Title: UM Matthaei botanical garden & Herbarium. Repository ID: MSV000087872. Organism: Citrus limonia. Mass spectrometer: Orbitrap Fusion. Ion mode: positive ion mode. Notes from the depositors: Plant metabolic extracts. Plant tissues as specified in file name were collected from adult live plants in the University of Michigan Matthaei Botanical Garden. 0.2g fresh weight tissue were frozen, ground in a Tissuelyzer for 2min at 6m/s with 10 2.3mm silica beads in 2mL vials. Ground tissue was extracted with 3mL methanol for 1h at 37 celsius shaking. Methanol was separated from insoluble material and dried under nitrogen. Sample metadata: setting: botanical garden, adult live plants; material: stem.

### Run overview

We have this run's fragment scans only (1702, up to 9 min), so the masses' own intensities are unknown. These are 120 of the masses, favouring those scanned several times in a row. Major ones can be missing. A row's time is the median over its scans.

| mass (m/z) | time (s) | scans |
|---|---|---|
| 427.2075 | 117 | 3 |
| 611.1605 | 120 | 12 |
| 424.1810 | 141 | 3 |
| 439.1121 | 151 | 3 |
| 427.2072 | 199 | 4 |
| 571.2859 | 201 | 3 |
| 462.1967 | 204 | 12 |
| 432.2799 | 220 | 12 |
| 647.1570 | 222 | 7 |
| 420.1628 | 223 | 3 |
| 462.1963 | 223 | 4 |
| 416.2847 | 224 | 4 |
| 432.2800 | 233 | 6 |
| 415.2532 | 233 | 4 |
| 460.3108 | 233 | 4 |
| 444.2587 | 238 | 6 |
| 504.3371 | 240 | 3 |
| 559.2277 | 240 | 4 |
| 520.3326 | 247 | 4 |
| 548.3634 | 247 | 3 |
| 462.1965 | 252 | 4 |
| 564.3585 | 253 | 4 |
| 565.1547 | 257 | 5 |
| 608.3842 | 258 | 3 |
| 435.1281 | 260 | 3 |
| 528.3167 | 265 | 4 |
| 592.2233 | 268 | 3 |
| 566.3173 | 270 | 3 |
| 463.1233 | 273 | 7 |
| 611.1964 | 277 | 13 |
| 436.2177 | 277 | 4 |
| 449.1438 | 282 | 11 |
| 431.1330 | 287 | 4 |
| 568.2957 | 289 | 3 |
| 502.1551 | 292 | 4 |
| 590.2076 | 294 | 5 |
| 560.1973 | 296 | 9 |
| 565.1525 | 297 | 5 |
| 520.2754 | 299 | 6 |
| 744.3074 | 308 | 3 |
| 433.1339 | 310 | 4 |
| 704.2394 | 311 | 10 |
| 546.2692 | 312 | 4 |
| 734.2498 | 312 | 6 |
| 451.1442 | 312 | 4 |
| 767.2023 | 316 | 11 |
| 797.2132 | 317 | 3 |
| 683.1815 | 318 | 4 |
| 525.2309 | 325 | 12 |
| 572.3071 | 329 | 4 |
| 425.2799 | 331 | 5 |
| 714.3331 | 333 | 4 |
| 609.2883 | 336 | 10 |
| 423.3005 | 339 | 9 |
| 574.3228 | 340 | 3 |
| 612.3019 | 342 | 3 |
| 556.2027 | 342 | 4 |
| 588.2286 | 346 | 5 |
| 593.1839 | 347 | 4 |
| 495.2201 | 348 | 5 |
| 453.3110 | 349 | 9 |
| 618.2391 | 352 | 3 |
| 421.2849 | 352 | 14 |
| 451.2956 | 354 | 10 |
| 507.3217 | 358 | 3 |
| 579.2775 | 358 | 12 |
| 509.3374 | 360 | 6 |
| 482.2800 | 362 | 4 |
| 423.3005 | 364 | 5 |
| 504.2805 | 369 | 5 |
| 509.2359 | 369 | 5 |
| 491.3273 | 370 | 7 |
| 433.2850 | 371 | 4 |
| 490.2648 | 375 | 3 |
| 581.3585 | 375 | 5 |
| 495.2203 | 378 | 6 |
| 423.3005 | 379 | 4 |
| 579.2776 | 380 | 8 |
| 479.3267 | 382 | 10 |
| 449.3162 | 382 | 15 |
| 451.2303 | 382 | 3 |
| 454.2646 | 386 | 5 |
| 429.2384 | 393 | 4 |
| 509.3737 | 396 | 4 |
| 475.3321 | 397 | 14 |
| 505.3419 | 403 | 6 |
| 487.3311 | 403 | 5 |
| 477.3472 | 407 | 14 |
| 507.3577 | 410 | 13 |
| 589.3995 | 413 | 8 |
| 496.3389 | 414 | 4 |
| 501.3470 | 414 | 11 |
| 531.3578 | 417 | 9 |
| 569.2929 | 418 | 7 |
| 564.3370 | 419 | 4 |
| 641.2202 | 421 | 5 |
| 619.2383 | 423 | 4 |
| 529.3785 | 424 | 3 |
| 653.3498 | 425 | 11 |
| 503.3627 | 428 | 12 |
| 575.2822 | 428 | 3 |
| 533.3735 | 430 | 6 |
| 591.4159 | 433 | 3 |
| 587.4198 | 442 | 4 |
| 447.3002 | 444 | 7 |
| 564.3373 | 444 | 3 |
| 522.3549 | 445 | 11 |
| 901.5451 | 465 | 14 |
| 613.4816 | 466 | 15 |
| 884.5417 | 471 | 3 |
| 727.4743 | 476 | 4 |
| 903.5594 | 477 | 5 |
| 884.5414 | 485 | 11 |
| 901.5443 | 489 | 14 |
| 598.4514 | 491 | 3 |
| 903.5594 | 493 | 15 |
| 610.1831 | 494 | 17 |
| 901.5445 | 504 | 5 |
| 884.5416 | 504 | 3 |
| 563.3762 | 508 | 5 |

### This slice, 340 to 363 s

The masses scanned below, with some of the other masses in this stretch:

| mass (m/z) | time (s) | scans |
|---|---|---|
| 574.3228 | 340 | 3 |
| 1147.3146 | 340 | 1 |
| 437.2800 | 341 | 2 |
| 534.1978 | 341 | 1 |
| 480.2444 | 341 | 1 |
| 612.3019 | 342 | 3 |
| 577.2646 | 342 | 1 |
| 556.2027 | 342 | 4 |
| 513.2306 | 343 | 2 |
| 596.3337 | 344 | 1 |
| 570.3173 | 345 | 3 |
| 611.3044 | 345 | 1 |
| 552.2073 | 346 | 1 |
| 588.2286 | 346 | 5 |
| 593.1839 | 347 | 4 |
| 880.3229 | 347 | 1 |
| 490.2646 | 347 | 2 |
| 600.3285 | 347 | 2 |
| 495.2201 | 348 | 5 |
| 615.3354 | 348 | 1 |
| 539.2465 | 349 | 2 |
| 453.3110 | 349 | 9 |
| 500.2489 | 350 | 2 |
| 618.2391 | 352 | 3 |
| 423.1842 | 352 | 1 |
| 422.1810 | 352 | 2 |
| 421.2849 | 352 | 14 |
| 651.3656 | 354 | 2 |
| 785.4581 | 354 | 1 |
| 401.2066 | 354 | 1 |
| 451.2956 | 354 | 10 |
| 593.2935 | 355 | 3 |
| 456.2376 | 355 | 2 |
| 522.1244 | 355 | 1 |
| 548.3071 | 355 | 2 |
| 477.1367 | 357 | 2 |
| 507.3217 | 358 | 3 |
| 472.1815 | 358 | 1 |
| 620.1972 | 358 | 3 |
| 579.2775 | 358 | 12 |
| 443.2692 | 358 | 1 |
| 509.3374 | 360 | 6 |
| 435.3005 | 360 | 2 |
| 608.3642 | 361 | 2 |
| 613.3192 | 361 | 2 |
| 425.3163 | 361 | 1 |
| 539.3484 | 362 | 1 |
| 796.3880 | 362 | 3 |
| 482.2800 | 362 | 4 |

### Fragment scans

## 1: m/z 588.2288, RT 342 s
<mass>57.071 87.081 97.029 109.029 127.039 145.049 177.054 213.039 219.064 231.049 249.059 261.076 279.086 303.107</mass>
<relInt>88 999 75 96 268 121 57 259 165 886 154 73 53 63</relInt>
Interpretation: Likely formula C26H34O14 ([M+NH4]+, ion C26H38NO14+).
Assigned peaks: 303.107: C13H19O8+ | 279.086: C14H15O6+ | 261.076: C14H13O5+ | 231.049: C9H11O7+ | 219.064: C12H11O4+ | 213.039: C9H9O6+ | 177.054: C10H9O3+ | 145.049: C6H9O4+ | 127.039: C6H7O3+ | 109.029: C6H5O2+ | 97.029: C5H5O2+ | 87.081: C5H11O+ | 57.071: C4H9+

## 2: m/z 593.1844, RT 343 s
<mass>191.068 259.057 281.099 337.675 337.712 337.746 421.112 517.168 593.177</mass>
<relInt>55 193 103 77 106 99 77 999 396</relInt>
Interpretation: Comes out with scan 1, and the two masses fit one molecule, C26H34O14, as [M+NH4]+ there and [M+Na]+ here. So this ion is probably C26H34NaO14+.
Assigned peaks: 517.168: C24H30NaO11+ | 281.099: C12H18NaO6+ | 191.068: C9H12NaO3+

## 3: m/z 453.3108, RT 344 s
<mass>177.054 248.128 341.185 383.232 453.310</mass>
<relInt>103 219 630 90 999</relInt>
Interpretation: Ion formula probably C28H41N2O3+.
Assigned peaks: 453.310: C28H41N2O3+ (precursor) | 383.232: C23H31N2O3+ | 341.185: C20H25N2O3+ | 248.128: C14H18NO3+ | 177.054: C10H9O3+

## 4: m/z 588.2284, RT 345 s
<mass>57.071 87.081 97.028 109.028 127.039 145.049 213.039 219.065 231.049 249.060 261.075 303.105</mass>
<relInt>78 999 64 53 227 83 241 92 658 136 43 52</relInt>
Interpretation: Likely formula C26H34O14 ([M+NH4]+, ion C26H38NO14+).
Assigned peaks: 261.075: C14H13O5+ | 249.060: C9H13O8+ | 231.049: C9H11O7+ | 219.065: C12H11O4+ | 213.039: C9H9O6+ | 145.049: C6H9O4+ | 127.039: C6H7O3+ | 109.028: C6H5O2+ | 97.028: C5H5O2+ | 87.081: C5H11O+ | 57.071: C4H9+

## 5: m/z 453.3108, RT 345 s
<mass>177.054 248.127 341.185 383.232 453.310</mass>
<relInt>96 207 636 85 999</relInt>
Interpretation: Ion formula probably C28H41N2O3+.

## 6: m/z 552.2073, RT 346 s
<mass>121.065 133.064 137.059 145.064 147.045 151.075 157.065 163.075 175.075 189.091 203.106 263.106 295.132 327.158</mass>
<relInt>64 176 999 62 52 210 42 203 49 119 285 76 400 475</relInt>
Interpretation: Ion formula probably C26H34NO12+.
Assigned peaks: 295.132: C19H19O3+ | 263.106: C18H15O2+ | 203.106: C13H15O2+ | 189.091: C12H13O2+ | 175.075: C11H11O2+ | 163.075: C10H11O2+ | 157.065: C11H9O+ | 151.075: C9H11O2+ | 147.045: C9H7O2+ | 145.064: C10H9O+ | 137.059: C8H9O2+ | 133.064: C9H9O+ | 121.065: C8H9O+

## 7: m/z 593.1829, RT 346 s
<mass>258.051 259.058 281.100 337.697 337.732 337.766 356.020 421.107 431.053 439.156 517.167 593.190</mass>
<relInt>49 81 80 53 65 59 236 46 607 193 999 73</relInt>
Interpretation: Elutes with scan 1, and the two masses fit one molecule, C26H34O14, as [M+NH4]+ there and [M+Na]+ here. The ion is then C26H34NaO14+.

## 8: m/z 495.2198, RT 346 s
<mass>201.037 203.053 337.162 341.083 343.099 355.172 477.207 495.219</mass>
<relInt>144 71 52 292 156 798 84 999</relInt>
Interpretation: Likely formula C23H36O10 ([M+Na]+, ion C23H36NaO10+).
Assigned peaks: 495.219: C23H36NaO10+ (precursor) | 355.172: C16H28NaO7+ | 343.099: C13H20NaO9+ | 337.162: C16H26NaO6+ | 203.053: C6H12NaO6+ | 201.037: C6H10NaO6+

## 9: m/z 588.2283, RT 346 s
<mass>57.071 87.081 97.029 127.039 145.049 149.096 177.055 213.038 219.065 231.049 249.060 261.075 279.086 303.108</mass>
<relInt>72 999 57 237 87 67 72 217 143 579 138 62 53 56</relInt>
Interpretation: Likely formula C26H34O14 ([M+NH4]+, ion C26H38NO14+).
Assigned peaks: 303.108: C13H19O8+ | 249.060: C9H13O8+ | 231.049: C9H11O7+ | 219.065: C12H11O4+ | 177.055: C10H9O3+ | 149.096: C10H13O+ | 145.049: C6H9O4+ | 127.039: C6H7O3+ | 97.029: C5H5O2+ | 87.081: C5H11O+ | 57.071: C4H9+

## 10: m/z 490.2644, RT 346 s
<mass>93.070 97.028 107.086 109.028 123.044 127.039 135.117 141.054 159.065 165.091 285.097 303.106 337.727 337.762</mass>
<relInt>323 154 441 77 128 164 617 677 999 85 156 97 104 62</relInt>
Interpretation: Elutes with scan 8, and together they fit one molecule, C23H36O10, as [M+Na]+ there and [M+NH4]+ here. The ion is then C23H40NO10+.
Assigned peaks: 285.097: C13H17O7+ | 165.091: C10H13O2+ | 159.065: C7H11O4+ | 141.054: C7H9O3+ | 135.117: C10H15+ | 127.039: C6H7O3+ | 123.044: C7H7O2+ | 109.028: C6H5O2+ | 107.086: C8H11+ | 97.028: C5H5O2+ | 93.070: C7H9+

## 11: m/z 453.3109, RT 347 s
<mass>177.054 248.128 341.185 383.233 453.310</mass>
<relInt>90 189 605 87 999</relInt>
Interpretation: Ion formula probably C28H41N2O3+.
Assigned peaks: 453.310: C28H41N2O3+ (precursor) | 383.233: C23H31N2O3+ | 341.185: C20H25N2O3+ | 248.128: C14H18NO3+ | 177.054: C10H9O3+

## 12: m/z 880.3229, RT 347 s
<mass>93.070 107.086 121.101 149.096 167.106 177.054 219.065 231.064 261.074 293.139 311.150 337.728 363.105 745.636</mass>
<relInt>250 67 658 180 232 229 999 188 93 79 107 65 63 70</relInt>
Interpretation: Ion formula probably C41H54NO20+.
Assigned peaks: 311.150: C16H23O6+ | 293.139: C16H21O5+ | 231.064: C13H11O4+ | 219.065: C12H11O4+ | 177.054: C10H9O3+ | 167.106: C10H15O2+ | 149.096: C10H13O+ | 121.101: C9H13+ | 107.086: C8H11+ | 93.070: C7H9+

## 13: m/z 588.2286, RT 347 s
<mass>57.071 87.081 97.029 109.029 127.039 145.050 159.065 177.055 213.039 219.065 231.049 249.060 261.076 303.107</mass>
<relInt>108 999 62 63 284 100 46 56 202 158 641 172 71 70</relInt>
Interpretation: Likely formula C26H34O14 ([M+NH4]+, ion C26H38NO14+).
Assigned peaks: 261.076: C14H13O5+ | 231.049: C9H11O7+ | 219.065: C12H11O4+ | 213.039: C9H9O6+ | 177.055: C10H9O3+ | 159.065: C7H11O4+ | 145.050: C6H9O4+ | 127.039: C6H7O3+ | 109.029: C6H5O2+ | 97.029: C5H5O2+ | 87.081: C5H11O+ | 57.071: C4H9+

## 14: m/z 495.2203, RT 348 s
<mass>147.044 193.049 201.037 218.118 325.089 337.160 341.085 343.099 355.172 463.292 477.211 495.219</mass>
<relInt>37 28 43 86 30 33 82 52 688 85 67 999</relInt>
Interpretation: Likely formula C23H36O10 ([M+Na]+, ion C23H36NaO10+).

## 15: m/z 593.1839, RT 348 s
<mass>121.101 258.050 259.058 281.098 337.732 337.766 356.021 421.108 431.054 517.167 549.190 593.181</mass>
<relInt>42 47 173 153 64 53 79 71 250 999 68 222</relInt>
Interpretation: Elutes with scan 1, and the two masses fit one molecule, C26H34O14, as [M+NH4]+ there and [M+Na]+ here. Going by this scan only: Ion formula probably C28H33O14+. A better scan would help confirm this.

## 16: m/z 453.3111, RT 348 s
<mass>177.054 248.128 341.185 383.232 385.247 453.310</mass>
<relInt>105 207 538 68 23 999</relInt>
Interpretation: Ion formula probably C28H41N2O3+.
Assigned peaks: 453.310: C28H41N2O3+ (precursor) | 383.232: C23H31N2O3+ | 341.185: C20H25N2O3+ | 248.128: C14H18NO3+ | 177.054: C10H9O3+

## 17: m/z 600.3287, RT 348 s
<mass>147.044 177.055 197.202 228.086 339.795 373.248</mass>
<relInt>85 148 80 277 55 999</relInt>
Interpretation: Ion formula probably C30H48NO11+. The selected precursor is its M+2 isotope peak.

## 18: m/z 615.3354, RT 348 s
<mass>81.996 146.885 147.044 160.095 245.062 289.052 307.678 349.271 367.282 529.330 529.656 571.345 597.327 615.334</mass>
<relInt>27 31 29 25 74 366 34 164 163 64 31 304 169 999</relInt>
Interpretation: Likely formula C29H52O12 ([M+Na]+, ion C29H52NaO12+).
Assigned peaks: 615.334: C29H52NaO12+ (precursor) | 597.327: C29H50NaO11+ | 571.345: C28H52NaO10+ | 367.282: C20H40NaO4+ | 349.271: C20H38NaO3+ | 147.044: C9H7O2+

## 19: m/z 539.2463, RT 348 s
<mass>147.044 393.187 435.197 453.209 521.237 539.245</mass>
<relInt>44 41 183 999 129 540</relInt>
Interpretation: Likely formula C25H40O11 ([M+Na]+, ion C25H40NaO11+). A better scan would help confirm this.
Assigned peaks: 539.245: C25H40NaO11+ (precursor) | 521.237: C25H38NaO10+ | 453.209: C21H34NaO9+ | 147.044: C9H7O2+

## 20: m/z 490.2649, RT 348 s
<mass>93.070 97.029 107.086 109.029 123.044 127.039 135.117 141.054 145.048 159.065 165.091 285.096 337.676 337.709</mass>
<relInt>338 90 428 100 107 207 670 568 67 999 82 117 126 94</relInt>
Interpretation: Appears at about the same time as scan 8, and the two masses fit one molecule, C23H36O10, as [M+Na]+ there and [M+NH4]+ here. So this ion is probably C23H40NO10+.
Assigned peaks: 165.091: C10H13O2+ | 159.065: C7H11O4+ | 141.054: C7H9O3+ | 135.117: C10H15+ | 127.039: C6H7O3+ | 123.044: C7H7O2+ | 109.029: C6H5O2+ | 107.086: C8H11+ | 97.029: C5H5O2+ | 93.070: C7H9+

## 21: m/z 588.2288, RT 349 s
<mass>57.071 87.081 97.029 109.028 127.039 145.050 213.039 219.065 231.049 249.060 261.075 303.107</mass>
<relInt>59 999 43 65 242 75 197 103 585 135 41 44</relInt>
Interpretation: Likely formula C26H34O14 ([M+NH4]+, ion C26H38NO14+).
Assigned peaks: 303.107: C13H19O8+ | 261.075: C14H13O5+ | 249.060: C9H13O8+ | 231.049: C9H11O7+ | 219.065: C12H11O4+ | 213.039: C9H9O6+ | 145.050: C6H9O4+ | 127.039: C6H7O3+ | 109.028: C6H5O2+ | 97.029: C5H5O2+ | 87.081: C5H11O+ | 57.071: C4H9+

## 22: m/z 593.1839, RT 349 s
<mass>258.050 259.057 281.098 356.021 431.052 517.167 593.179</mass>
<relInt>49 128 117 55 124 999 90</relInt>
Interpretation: Comes out with scan 1, and the two masses fit one molecule, C26H34O14, as [M+NH4]+ there and [M+Na]+ here. Going by this scan only: Ion formula probably C28H33O14+. A better scan would help confirm this.

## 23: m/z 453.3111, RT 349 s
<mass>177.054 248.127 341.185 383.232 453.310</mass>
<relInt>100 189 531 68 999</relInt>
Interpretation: Ion formula probably C28H41N2O3+.
Assigned peaks: 453.310: C28H41N2O3+ (precursor) | 341.185: C20H25N2O3+ | 248.127: C14H18NO3+ | 177.054: C10H9O3+

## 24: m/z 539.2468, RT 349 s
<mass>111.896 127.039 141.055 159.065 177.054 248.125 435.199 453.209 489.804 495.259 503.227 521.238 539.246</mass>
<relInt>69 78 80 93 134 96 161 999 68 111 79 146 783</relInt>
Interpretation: Losses from the precursor: H2O to 521.238, CO2 to 495.259. Small ions: 159.065 C7H11O4+, 141.055 C7H9O3+, 127.039 C6H7O3+. No formula scored well. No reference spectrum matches.

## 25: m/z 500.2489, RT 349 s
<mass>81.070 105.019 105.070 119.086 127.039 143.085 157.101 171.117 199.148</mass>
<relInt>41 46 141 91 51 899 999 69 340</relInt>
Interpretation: Likely formula C24H34O10 ([M+NH4]+, ion C24H38NO10+). Likely class: Prenol lipids.
Assigned peaks: 199.148: C15H19+ | 171.117: C13H15+ | 157.101: C12H13+ | 143.085: C11H11+ | 127.039: C6H7O3+ | 119.086: C9H11+ | 105.070: C8H9+ | 105.019: C3H5O4+ | 81.070: C6H9+

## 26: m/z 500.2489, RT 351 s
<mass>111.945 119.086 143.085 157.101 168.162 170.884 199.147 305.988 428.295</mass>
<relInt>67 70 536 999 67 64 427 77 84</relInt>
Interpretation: Likely formula C24H34O10 ([M+NH4]+, ion C24H38NO10+).
Assigned peaks: 157.101: C12H13+ | 143.085: C11H11+ | 119.086: C9H11+

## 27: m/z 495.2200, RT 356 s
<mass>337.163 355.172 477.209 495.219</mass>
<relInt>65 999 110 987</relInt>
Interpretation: Likely formula C23H36O10 ([M+Na]+, ion C23H36NaO10+).
Assigned peaks: 495.219: C23H36NaO10+ (precursor) | 477.209: C23H34NaO9+ | 355.172: C16H28NaO7+ | 337.163: C16H26NaO6+

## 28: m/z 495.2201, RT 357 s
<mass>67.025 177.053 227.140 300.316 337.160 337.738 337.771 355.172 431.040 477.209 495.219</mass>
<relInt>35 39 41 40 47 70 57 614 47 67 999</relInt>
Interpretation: Ion formula probably C23H36NaO10+.
Assigned peaks: 495.219: C23H36NaO10+ (precursor) | 477.209: C23H34NaO9+ | 355.172: C16H28NaO7+ | 227.140: C14H20NaO+ | 177.053: C8H10NaO3+

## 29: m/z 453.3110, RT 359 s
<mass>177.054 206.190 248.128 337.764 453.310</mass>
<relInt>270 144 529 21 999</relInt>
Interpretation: Ion formula probably C28H41N2O3+. This ion alone may not settle the call.
Assigned peaks: 453.310: C28H41N2O3+ (precursor) | 248.128: C14H18NO3+ | 206.190: C14H24N+ | 177.054: C10H9O3+

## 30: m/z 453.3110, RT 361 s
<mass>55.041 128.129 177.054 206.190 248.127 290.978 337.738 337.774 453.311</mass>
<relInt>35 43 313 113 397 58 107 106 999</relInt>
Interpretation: Ion formula probably C28H41N2O3+. This ion alone may not settle the call.
Assigned peaks: 453.311: C28H41N2O3+ (precursor) | 248.127: C14H18NO3+ | 206.190: C14H24N+ | 177.054: C10H9O3+

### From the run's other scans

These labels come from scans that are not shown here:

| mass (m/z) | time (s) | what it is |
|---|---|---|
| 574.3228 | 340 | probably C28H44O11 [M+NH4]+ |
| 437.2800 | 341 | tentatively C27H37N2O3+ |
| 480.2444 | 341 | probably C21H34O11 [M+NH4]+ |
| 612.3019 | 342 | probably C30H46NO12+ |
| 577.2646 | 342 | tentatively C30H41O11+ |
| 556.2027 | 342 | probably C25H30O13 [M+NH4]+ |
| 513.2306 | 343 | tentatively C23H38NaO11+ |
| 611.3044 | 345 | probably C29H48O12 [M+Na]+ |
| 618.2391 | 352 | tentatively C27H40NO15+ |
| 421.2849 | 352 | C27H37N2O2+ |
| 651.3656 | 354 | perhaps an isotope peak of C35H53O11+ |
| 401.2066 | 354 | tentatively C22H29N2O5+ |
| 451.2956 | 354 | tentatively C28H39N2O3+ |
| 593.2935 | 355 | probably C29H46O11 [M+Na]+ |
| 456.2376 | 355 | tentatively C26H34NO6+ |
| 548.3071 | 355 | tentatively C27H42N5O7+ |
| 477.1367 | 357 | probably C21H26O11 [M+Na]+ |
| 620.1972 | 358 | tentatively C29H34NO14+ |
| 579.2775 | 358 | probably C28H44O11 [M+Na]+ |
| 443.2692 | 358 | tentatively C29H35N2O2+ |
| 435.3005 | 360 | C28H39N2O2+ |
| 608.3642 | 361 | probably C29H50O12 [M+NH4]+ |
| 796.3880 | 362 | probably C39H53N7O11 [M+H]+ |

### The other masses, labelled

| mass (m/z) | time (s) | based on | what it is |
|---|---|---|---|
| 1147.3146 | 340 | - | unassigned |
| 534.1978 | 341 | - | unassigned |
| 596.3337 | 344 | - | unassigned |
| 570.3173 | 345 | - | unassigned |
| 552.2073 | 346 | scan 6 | tentatively C26H34NO12+ |
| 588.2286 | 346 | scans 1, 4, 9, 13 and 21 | probably C26H34O14 [M+NH4]+ |
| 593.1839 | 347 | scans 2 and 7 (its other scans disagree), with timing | probably [M+Na]+ of the molecule that gives 588.2286 (C26H34O14) |
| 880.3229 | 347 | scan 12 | tentatively C41H54NO20+ |
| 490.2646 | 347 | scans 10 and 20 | probably C23H36O10 [M+NH4]+ |
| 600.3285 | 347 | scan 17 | perhaps an isotope peak of C30H48NO11+ |
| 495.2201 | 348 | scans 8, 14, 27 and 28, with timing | probably [M+Na]+ of the molecule that gives 490.2646 (C23H36O10) |
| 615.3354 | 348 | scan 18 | probably C29H52O12 [M+Na]+ |
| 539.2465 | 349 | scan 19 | probably C25H40O11 [M+Na]+ |
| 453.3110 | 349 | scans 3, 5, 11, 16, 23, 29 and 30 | tentatively C28H41N2O3+ |
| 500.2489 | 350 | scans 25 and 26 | probably C24H34O10 [M+NH4]+ |
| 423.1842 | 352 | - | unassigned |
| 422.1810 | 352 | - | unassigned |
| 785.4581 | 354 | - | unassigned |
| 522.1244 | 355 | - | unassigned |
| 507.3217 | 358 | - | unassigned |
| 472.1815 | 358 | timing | probably [M+NH4]+ of the molecule that gives 477.1367 (C21H26O11) |
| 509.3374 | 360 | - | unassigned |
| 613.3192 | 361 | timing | probably [M+Na]+ of the molecule that gives 608.3642 (C29H50O12) |
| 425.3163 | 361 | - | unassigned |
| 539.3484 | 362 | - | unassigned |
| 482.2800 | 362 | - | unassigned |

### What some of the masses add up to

- At 346 s, 2 masses probably come from one molecule, C26H34O14: 588.2286 [M+NH4]+ and 593.1839 [M+Na]+.
- At 347 s, 2 masses probably come from one molecule, C23H36O10: 490.2646 [M+NH4]+ and 495.2201 [M+Na]+.
- At 357 s, 2 masses probably come from one molecule, C21H26O11: 477.1367 [M+Na]+ and 472.1815 [M+NH4]+.
- At 361 s, 2 masses probably come from one molecule, C29H50O12: 608.3642 [M+NH4]+ and 613.3192 [M+Na]+.